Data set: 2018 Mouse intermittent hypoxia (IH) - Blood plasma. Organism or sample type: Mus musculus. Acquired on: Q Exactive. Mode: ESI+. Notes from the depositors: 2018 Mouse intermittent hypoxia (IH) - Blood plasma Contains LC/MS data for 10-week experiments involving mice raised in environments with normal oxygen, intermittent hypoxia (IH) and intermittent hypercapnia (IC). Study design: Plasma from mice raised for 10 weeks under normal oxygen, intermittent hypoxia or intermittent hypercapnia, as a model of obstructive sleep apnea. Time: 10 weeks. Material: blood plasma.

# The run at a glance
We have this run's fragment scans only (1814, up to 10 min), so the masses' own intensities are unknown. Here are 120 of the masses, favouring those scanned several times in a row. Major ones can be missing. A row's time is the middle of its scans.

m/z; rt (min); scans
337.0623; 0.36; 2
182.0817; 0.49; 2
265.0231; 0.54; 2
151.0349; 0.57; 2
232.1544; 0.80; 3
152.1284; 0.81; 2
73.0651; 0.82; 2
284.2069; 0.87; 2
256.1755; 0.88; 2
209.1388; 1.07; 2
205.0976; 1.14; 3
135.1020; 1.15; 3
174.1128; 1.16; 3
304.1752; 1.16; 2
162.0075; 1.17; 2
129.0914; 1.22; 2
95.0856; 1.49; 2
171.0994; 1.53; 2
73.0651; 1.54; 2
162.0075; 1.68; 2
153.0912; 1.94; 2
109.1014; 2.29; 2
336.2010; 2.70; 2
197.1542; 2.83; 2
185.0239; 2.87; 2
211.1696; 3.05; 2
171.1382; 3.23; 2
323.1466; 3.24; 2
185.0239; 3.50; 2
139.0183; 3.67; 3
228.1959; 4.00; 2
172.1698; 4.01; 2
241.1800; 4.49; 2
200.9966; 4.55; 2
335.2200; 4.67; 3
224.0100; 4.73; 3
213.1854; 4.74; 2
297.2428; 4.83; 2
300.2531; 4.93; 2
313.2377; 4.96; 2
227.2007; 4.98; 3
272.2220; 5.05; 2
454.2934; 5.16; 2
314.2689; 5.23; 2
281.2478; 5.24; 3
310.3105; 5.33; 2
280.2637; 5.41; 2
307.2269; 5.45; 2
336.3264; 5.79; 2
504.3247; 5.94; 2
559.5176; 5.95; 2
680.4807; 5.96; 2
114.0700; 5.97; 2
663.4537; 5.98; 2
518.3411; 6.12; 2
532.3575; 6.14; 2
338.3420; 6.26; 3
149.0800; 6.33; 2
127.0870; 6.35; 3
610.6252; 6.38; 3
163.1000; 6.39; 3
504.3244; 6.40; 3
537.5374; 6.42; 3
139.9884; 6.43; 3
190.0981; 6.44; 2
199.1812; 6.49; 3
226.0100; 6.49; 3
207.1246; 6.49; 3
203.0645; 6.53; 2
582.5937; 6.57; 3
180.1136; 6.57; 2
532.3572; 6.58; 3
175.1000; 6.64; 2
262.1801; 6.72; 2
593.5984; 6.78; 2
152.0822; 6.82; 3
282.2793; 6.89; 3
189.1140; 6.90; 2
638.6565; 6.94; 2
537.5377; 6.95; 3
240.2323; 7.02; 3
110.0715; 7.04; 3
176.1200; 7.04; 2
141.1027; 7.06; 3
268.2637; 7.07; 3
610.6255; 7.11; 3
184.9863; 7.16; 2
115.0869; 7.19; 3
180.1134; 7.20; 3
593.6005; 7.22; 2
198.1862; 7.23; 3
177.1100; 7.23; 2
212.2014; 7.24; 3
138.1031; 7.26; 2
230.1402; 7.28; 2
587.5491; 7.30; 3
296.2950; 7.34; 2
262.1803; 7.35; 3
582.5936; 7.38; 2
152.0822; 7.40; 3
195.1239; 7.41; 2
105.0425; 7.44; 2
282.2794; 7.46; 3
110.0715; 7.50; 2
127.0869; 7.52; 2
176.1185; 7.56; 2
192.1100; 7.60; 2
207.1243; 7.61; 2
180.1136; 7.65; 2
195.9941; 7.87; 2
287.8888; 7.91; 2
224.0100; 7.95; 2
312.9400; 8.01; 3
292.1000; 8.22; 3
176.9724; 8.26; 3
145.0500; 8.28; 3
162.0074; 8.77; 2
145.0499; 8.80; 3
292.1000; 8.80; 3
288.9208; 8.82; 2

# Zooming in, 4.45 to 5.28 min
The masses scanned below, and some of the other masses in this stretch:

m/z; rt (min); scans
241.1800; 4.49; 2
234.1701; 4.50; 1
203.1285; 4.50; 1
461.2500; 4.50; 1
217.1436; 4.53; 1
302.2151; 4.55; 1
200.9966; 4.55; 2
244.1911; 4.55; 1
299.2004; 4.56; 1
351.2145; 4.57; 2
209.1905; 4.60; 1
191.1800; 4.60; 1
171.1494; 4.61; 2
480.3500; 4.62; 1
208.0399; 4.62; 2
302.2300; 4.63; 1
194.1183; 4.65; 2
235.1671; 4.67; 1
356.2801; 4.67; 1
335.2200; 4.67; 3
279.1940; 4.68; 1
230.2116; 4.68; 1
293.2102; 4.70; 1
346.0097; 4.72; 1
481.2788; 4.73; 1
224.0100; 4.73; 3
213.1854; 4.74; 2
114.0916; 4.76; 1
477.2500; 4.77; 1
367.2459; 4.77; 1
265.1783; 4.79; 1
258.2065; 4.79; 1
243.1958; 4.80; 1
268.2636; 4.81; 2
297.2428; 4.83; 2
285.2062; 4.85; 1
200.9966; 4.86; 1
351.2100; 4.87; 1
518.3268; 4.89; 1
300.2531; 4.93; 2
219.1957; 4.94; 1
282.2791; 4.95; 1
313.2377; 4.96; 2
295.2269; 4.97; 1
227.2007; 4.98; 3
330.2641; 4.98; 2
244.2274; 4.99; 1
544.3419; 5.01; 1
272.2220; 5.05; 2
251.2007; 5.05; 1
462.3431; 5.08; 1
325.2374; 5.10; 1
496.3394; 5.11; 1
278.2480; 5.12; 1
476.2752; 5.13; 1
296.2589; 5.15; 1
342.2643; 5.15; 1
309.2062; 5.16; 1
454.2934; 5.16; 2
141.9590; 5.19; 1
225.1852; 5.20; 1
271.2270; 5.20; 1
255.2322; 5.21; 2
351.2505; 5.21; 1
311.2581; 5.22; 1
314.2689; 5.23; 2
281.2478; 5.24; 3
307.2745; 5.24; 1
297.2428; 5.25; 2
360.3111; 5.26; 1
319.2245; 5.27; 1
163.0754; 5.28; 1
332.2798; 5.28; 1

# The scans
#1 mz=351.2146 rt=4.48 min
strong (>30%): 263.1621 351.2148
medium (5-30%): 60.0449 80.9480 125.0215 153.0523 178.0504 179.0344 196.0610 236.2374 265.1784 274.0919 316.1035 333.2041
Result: C18H32NaO5+; most likely C18H32O5 as [M+Na]+. No structure assigned.
Assigned peaks: 351.2148: C18H32NaO5+ precursor; 333.2041: C18H30NaO4+ (loss of H2O); 265.1784: C14H26NaO3+ (loss of C4H6O2); 263.1621: C14H24NaO3+ (loss of C4H8O2); 153.0523: C6H10NaO3+ (loss of C12H22O2); 125.0215: C4H6NaO3+

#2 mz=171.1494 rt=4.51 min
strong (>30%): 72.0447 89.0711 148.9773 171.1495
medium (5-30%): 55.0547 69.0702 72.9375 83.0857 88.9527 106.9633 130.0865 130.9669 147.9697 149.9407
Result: Composition C9H19N2O+; not identified further.
Assigned peaks: 171.1495: C9H19N2O+ precursor; 89.0711: C3H9N2O+ (loss of C6H10); 83.0857: C6H11+ (loss of C3H8N2O); 72.0447: C3H6NO+ (loss of C6H13N); 69.0702: C5H9+ (loss of C4H10N2O); 55.0547: C4H7+ (loss of C5H12N2O)
Chance of each structure for C9H18N2O [M+H]+: 3-Cyclohexyl-1,1-dimethylurea, CN(C)C(=O)NC1CCCCC1 (0.38); not listed (0.62)

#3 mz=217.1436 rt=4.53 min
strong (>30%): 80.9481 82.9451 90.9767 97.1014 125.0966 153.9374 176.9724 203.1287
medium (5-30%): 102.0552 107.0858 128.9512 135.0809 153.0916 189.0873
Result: Composition C11H21O4+; not identified further.
Assigned peaks: 203.1287: C10H19O4+ (loss of CH2); 153.0916: C9H13O2+; 135.0809: C9H11O+; 125.0966: C8H13O+ (loss of C3H8O3); 107.0858: C8H11+; 97.1014: C7H13+ (loss of C4H8O4)
Chance of each structure for C11H20O4 [M+H]+: Dimethyl azelate, COC(=O)CCCCCCCC(=O)OC (0.25); azelaic acid monoethyl ester, CCOC(=O)CCCCCCCC(=O)O (0.06); not listed (0.69)

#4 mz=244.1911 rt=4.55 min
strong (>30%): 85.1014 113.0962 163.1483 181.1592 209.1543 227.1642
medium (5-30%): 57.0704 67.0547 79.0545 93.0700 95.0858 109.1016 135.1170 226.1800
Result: C13H26NO3+; most likely C13H22O3 as [M+NH4]+. No structure assigned.
Assigned peaks: 227.1642: C13H23O3+ (loss of NH3); 226.1800: C13H24NO2+ (loss of H2O); 209.1543: C13H21O2+ (loss of H2O + NH3); 181.1592: C12H21O+ (loss of CH5NO2); 163.1483: C12H19+; 135.1170: C10H15+; 113.0962: C7H13O+ (loss of C6H13NO2); 109.1016: C8H13+ (loss of C5H13NO3); 95.0858: C7H11+ (loss of C6H15NO3); 93.0700: C7H9+; 85.1014: C6H13+ (loss of C7H13NO3); 79.0545: C6H7+; 67.0547: C5H7+ (loss of C8H19NO3); 57.0704: C4H9+ (loss of C9H17NO3)

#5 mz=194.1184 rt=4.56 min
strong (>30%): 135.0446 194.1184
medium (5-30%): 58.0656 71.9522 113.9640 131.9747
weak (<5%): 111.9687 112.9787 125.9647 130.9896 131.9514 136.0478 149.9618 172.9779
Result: Composition C11H16NO2+; not identified further.
Assigned peaks: 194.1184: C11H16NO2+ precursor; 135.0446: C8H7O2+ (loss of C3H9N); 58.0656: C3H8N+ (loss of C8H8O2)
Chance of each structure for C11H16NO2 [M]+: (4-carboxyphenyl)methyl-trimethylazanium, C[N+](C)(C)Cc1ccc(C(=O)O)cc1 (0.22); (3-carboxyphenyl)methyl-trimethylazanium, C[N+](C)(C)Cc1cccc(C(=O)O)c1 (0.06); not listed (0.72)

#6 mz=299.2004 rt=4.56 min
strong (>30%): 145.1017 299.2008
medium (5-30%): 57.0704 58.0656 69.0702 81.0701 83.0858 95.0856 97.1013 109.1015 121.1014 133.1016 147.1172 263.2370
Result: Composition C20H27O2+; not identified further.
Assigned peaks: 299.2008: C20H27O2+ precursor; 147.1172: C11H15+ (loss of C9H12O2); 145.1017: C11H13+ (loss of C9H14O2); 133.1016: C10H13+ (loss of C10H14O2); 121.1014: C9H13+ (loss of C11H14O2); 109.1015: C8H13+ (loss of C12H14O2); 97.1013: C7H13+; 95.0856: C7H11+; 83.0858: C6H11+; 81.0701: C6H9+; 69.0702: C5H9+; 57.0704: C4H9+

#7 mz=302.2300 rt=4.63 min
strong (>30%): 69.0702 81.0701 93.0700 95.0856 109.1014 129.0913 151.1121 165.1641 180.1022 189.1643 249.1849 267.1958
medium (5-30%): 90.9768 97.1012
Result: Low-mass fragments fit 97.1012 C7H13+, 95.0856 C7H11+, 93.0700 C7H9+, 81.0701 C6H9+, 69.0702 C5H9+. Formula: undetermined. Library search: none.

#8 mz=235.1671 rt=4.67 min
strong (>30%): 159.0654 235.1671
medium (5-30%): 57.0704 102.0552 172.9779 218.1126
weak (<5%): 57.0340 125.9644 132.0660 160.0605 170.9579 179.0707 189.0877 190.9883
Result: Composition C13H24NaO2+; not identified further. Another ion of the same compound would help confirm this.

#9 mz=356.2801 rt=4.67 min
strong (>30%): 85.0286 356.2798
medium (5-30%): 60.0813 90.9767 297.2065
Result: Lipid: CAR 13:1 (C20H37NO4, [M+H]+). Double-bond position and branching are not determined.
Assigned peaks: 356.2798: C20H38NO4+ precursor; 297.2065: C17H29O4+ (loss of C3H9N); 85.0286: C4H5O2+; 60.0813: C3H10N+

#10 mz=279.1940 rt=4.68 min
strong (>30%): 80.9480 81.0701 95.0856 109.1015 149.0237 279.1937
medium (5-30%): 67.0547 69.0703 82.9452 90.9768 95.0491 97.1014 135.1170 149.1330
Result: Low-mass fragments fit 135.1170 C10H15+, 109.1015 C8H13+, 97.1014 C7H13+, 95.0856 C7H11+, 95.0491 C6H7O+, 81.0701 C6H9+, 69.0703 C5H9+, 67.0547 C5H7+. Formula: undetermined. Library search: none.

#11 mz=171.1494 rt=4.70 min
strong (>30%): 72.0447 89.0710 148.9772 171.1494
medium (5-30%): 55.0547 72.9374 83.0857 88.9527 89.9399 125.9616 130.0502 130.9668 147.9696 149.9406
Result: Composition C9H19N2O+; not identified further.
Assigned peaks: 171.1494: C9H19N2O+ precursor; 89.0710: C3H9N2O+ (loss of C6H10); 83.0857: C6H11+ (loss of C3H8N2O); 72.0447: C3H6NO+ (loss of C6H13N); 55.0547: C4H7+ (loss of C5H12N2O)
Chance of each structure for C9H18N2O [M+H]+: 3-Cyclohexyl-1,1-dimethylurea, CN(C)C(=O)NC1CCCCC1 (0.38); not listed (0.62)

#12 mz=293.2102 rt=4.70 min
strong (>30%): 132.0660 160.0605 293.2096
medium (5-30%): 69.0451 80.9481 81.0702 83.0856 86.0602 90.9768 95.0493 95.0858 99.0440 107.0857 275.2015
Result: Low-mass fragments fit 107.0857 C8H11+, 99.0440 C5H7O2+, 95.0858 C7H11+, 95.0493 C6H7O+, 86.0602 C4H8NO+, 83.0856 C6H11+, 81.0702 C6H9+, 69.0451 C3H5N2+. Formula: undetermined. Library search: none.

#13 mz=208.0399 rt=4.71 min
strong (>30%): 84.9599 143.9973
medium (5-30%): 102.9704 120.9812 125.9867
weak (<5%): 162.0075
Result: Probably not a sample metabolite as such: calcium adduct ion, CaC7H10N3O2+.

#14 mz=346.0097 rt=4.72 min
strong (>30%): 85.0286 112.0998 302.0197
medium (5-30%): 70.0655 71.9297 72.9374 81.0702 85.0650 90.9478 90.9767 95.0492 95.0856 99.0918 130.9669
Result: Probably not a sample metabolite as such: iron adduct ion, FeC10H14N2O8+.

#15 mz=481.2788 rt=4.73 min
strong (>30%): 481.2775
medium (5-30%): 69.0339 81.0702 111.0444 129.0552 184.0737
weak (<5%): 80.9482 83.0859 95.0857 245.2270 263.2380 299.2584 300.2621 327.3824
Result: Low-mass fragments fit 129.0552 C6H9O3+, 111.0444 C6H7O2+, 95.0857 C7H11+, 83.0859 C6H11+, 81.0702 C6H9+, 69.0339 C4H5O+. Formula: undetermined. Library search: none.

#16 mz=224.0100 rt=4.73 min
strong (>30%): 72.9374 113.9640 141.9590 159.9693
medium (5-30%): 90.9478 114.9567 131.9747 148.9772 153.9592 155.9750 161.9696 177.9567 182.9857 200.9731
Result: Reads as inorganic or metal-containing ion.

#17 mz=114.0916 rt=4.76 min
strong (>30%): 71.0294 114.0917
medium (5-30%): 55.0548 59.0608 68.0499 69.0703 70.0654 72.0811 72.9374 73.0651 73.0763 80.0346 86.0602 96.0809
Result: C6H12NO+; most likely C6H11NO as [M+H]+. No structure assigned.

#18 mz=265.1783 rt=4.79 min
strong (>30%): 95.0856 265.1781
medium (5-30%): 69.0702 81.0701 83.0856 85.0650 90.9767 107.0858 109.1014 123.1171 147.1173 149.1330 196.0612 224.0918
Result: Composition C14H26NaO3+; not identified further. Another ion of the same compound would help confirm this.
Assigned peaks: 265.1781: C14H26NaO3+ precursor; 149.1330: C11H17+; 147.1173: C11H15+; 123.1171: C9H15+ (loss of C5H11NaO3); 109.1014: C8H13+ (loss of C6H13NaO3); 107.0858: C8H11+; 95.0856: C7H11+ (loss of C7H15NaO3); 85.0650: C5H9O+ (loss of C9H17NaO2); 83.0856: C6H11+ (loss of C8H15NaO3); 81.0701: C6H9+ (loss of C8H17NaO3); 69.0702: C5H9+ (loss of C9H17NaO3)

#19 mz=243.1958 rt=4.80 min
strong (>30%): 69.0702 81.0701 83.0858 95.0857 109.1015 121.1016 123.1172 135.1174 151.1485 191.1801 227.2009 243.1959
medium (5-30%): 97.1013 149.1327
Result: Composition C14H27O3+; not identified further.
Assigned peaks: 243.1959: C14H27O3+ precursor; 151.1485: C11H19+ (loss of C3H8O3); 149.1327: C11H17+; 123.1172: C9H15+ (loss of C5H12O3); 121.1016: C9H13+; 109.1015: C8H13+ (loss of C6H14O3); 97.1013: C7H13+ (loss of C7H14O3); 95.0857: C7H11+ (loss of C7H16O3); 83.0858: C6H11+ (loss of C8H16O3); 81.0701: C6H9+ (loss of C8H18O3); 69.0702: C5H9+ (loss of C9H18O3)

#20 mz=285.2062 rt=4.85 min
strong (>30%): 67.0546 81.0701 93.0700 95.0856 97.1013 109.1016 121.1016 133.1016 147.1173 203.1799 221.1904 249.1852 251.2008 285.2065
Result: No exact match. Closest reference: Neodihydroprotolichesterinic acid, CC1C(=O)OC(CCCCCCCCCC(C)(C)C)C1C(=O)O ([M+H]+ 327.2530), shifted by -42.0470 (-C3H6). (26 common, 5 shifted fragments) That gives C16H28O4 ([M+H]+). Treat the relationship as a lead only.
Assigned peaks: 285.2065: C16H29O4+ precursor; 249.1852: C16H25O2+ (loss of 2 H2O); 221.1904: C15H25O+ (loss of CH2O2 + H2O); 203.1799: C15H23+; 147.1173: C11H15+; 133.1016: C10H13+; 121.1016: C9H13+ (loss of C7H16O4); 109.1016: C8H13+ (loss of C8H16O4); 97.1013: C7H13+ (loss of C9H16O4); 95.0856: C7H11+ (loss of C9H18O4); 93.0700: C7H9+ (loss of C9H20O4); 81.0701: C6H9+; 67.0546: C5H7+

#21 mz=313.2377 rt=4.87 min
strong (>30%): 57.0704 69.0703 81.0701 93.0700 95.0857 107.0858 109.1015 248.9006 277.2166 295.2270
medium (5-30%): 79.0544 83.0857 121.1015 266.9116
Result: Composition C18H33O4+; not identified further.
Assigned peaks: 295.2270: C18H31O3+ (loss of H2O); 277.2166: C18H29O2+ (loss of 2 H2O); 121.1015: C9H13+ (loss of C9H20O4); 109.1015: C8H13+; 107.0858: C8H11+; 95.0857: C7H11+; 93.0700: C7H9+; 83.0857: C6H11+; 81.0701: C6H9+; 79.0544: C6H7+; 69.0703: C5H9+; 57.0704: C4H9+

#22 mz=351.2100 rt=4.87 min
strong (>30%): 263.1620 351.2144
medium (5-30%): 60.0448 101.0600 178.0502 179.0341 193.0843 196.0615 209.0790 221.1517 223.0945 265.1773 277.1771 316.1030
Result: Low-mass fragments fit 101.0600 C5H9O2+, 60.0448 C2H6NO+. Formula: undetermined. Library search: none.

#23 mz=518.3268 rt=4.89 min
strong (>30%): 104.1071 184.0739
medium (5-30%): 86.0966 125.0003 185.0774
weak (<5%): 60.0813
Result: LPC 18:3, C26H48NO7P, [M+H]+; lysophosphatidylcholine by its class-specific fragments.
Assigned peaks: 184.0739: C5H15NO4P+; 125.0003: C2H6O4P+; 104.1071: C5H14NO+; 86.0966: C5H12N+; 60.0813: C3H10N+

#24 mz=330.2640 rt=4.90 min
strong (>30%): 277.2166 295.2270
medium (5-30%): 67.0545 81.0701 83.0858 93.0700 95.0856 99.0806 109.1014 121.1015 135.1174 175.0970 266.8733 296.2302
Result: C18H36NO4+; most likely C18H32O4 as [M+NH4]+. No structure assigned.
Assigned peaks: 295.2270: C18H31O3+ (loss of H2O + NH3); 277.2166: C18H29O2+ (loss of 2 H2O + NH3); 175.0970: C8H15O4+ (loss of C10H21N); 135.1174: C10H15+; 121.1015: C9H13+; 109.1014: C8H13+; 99.0806: C6H11O+; 95.0856: C7H11+; 93.0700: C7H9+; 83.0858: C6H11+; 81.0701: C6H9+; 67.0545: C5H7+

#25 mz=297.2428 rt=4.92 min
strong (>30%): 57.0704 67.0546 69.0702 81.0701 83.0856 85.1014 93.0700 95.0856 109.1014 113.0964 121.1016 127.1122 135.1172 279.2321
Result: Composition C18H33O3+; not identified further.
Assigned peaks: 279.2321: C18H31O2+ (loss of H2O); 135.1172: C10H15+ (loss of C8H18O3); 127.1122: C8H15O+ (loss of C10H18O2); 121.1016: C9H13+ (loss of C9H20O3); 113.0964: C7H13O+ (loss of C11H20O2); 109.1014: C8H13+ (loss of C10H20O3); 95.0856: C7H11+; 93.0700: C7H9+; 85.1014: C6H13+; 83.0856: C6H11+; 81.0701: C6H9+; 69.0702: C5H9+; 67.0546: C5H7+; 57.0704: C4H9+

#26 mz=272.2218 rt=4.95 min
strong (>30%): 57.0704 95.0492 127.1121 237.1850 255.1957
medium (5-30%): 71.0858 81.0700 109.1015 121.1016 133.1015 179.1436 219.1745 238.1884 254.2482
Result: Composition C15H30NO3+; not identified further.
Assigned peaks: 255.1957: C15H27O3+ (loss of NH3); 237.1850: C15H25O2+ (loss of H2O + NH3); 219.1745: C15H23O+ (loss of 2 H2O + NH3); 179.1436: C12H19O+; 133.1015: C10H13+; 127.1121: C8H15O+ (loss of C7H15NO2); 121.1016: C9H13+; 109.1015: C8H13+ (loss of C7H17NO3); 95.0492: C6H7O+; 81.0700: C6H9+ (loss of C9H21NO3); 71.0858: C5H11+; 57.0704: C4H9+

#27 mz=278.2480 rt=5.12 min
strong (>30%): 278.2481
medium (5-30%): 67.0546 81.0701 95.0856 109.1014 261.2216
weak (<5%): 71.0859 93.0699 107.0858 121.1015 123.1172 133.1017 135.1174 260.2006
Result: Composition C18H32NO+; not identified further.
Assigned peaks: 278.2481: C18H32NO+ precursor; 261.2216: C18H29O+ (loss of NH3); 135.1174: C10H15+ (loss of C8H17NO); 133.1017: C10H13+ (loss of C8H19NO); 123.1172: C9H15+ (loss of C9H17NO); 121.1015: C9H13+ (loss of C9H19NO); 109.1014: C8H13+ (loss of C10H19NO); 107.0858: C8H11+ (loss of C10H21NO); 95.0856: C7H11+ (loss of C11H21NO); 93.0699: C7H9+ (loss of C11H23NO); 81.0701: C6H9+ (loss of C12H23NO); 71.0859: C5H11+; 67.0546: C5H7+

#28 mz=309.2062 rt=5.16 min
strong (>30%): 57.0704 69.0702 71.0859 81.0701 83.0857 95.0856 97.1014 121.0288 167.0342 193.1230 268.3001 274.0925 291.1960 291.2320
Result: Composition C18H29O4+; not identified further.
Assigned peaks: 291.1960: C18H27O3+ (loss of H2O); 193.1230: C12H17O2+ (loss of C6H12O2); 167.0342: C8H7O4+ (loss of C10H22); 121.0288: C7H5O2+ (loss of C11H24O2); 97.1014: C7H13+; 95.0856: C7H11+; 83.0857: C6H11+; 81.0701: C6H9+; 71.0859: C5H11+; 69.0702: C5H9+; 57.0704: C4H9+

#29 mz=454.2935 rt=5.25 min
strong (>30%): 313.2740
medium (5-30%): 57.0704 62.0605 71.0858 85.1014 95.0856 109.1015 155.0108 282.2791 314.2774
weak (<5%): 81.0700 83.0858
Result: Level 3: LPE 16:0 | C21H44NO7P | [M+H]+. The spectrum gives chain length, not branching or attachment site.
Assigned peaks: 313.2740: C19H37O3+ (loss of C2H8NO4P); 282.2791: C18H36NO+ (loss of C3H9O6P); 155.0108: C3H8O5P+; 109.1015: C8H13+; 95.0856: C7H11+; 85.1014: C6H13+; 83.0858: C6H11+; 81.0700: C6H9+; 71.0858: C5H11+; 62.0605: C2H8NO+; 57.0704: C4H9+

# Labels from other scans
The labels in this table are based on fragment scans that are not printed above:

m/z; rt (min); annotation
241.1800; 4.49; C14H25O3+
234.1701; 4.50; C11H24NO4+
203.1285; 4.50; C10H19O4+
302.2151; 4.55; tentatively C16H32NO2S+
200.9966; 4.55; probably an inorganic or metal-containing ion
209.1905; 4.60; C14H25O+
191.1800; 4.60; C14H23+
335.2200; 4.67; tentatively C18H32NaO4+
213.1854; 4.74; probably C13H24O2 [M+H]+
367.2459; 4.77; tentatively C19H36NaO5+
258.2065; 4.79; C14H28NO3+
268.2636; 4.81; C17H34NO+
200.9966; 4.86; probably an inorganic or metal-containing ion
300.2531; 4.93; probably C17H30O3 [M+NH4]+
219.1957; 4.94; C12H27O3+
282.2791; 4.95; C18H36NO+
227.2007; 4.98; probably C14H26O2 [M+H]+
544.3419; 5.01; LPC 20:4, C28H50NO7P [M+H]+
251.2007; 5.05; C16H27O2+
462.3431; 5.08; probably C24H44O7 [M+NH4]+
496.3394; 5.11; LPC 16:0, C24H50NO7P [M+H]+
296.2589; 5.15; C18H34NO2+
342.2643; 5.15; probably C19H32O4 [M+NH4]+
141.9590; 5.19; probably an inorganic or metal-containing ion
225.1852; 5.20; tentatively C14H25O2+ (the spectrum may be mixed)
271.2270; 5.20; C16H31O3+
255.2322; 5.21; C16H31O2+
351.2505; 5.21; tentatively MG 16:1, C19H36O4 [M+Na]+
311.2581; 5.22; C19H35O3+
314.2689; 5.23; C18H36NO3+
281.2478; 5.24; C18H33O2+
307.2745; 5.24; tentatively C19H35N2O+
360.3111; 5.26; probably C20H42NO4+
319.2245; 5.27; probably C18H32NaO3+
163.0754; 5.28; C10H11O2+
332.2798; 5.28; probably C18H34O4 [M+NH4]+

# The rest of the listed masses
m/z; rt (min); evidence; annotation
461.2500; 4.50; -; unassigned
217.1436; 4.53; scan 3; C11H21O4+
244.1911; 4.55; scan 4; probably C13H22O3 [M+NH4]+
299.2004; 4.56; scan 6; C20H27O2+
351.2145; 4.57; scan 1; probably C18H32O5 [M+Na]+
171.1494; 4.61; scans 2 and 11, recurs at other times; C9H19N2O+ (perhaps background, or a peak's tail)
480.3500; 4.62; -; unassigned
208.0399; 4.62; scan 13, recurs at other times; probably a calcium adduct ion (perhaps background, or a peak's tail)
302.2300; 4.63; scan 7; unassigned
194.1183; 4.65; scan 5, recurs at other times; C11H16NO2+ (perhaps background, or a peak's tail)
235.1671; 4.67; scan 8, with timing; probably [M+Na]+ of the molecule that gives 213.1854 (C13H24O2)
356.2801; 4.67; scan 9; CAR 13:1, C20H37NO4 [M+H]+
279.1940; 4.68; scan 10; unassigned
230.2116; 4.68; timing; probably [M+NH4]+ of the molecule that gives 213.1854 (C13H24O2)
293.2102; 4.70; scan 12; unassigned
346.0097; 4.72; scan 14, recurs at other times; probably an iron adduct ion (perhaps background, or a peak's tail)
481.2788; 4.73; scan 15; unassigned
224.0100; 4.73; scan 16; probably an inorganic or metal-containing ion
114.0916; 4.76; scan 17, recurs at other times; probably C6H11NO [M+H]+ (perhaps background, or a peak's tail)
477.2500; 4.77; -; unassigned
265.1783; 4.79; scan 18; probably C14H26NaO3+
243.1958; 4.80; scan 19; C14H27O3+
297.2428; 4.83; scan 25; C18H33O3+
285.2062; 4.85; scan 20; probably C16H28O4 [M+H]+
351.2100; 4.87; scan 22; unassigned
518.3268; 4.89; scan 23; LPC 18:3, C26H48NO7P [M+H]+
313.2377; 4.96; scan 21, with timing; probably [M+H]+ of the molecule that gives 330.2641 (C18H32O4)
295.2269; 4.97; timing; probably [M+H-H2O]+ of the molecule that gives 330.2641 (C18H32O4)
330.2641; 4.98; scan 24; probably C18H32O4 [M+NH4]+
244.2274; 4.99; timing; probably [M+NH4]+ of the molecule that gives 227.2007 (C14H26O2)
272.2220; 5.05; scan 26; C15H30NO3+
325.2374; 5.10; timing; probably [M+H]+ of the molecule that gives 342.2643 (C19H32O4)
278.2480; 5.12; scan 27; C18H32NO+
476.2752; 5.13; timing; probably [M+Na]+ of the molecule that gives 454.2934 (LPE 16:0)
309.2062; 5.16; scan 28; C18H29O4+
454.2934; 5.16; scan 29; LPE 16:0, C21H44NO7P [M+H]+
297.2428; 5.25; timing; probably [M+H-H2O]+ of the molecule that gives 332.2798 (C18H34O4)

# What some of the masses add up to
- At 4.74 min, 3 masses probably come from one molecule, C13H24O2: 213.1854 [M+H]+, 235.1671 [M+Na]+ and 230.2116 [M+NH4]+.
- At 4.98 min, 2 masses probably come from one molecule, C14H26O2: 227.2007 [M+H]+ and 244.2274 [M+NH4]+.
- At 4.98 min, 3 masses probably come from one molecule, C18H32O4: 330.2641 [M+NH4]+, 313.2377 [M+H]+ and 295.2269 [M+H-H2O]+.
- At 5.15 min, 2 masses probably come from one molecule, C19H32O4: 342.2643 [M+NH4]+ and 325.2374 [M+H]+.
- At 5.16 min, 2 masses probably come from one molecule, LPE 16:0 (C21H44NO7P): 454.2934 [M+H]+ and 476.2752 [M+Na]+.
- At 5.28 min, 2 masses probably come from one molecule, C18H34O4: 332.2798 [M+NH4]+ and 297.2428 [M+H-H2O]+.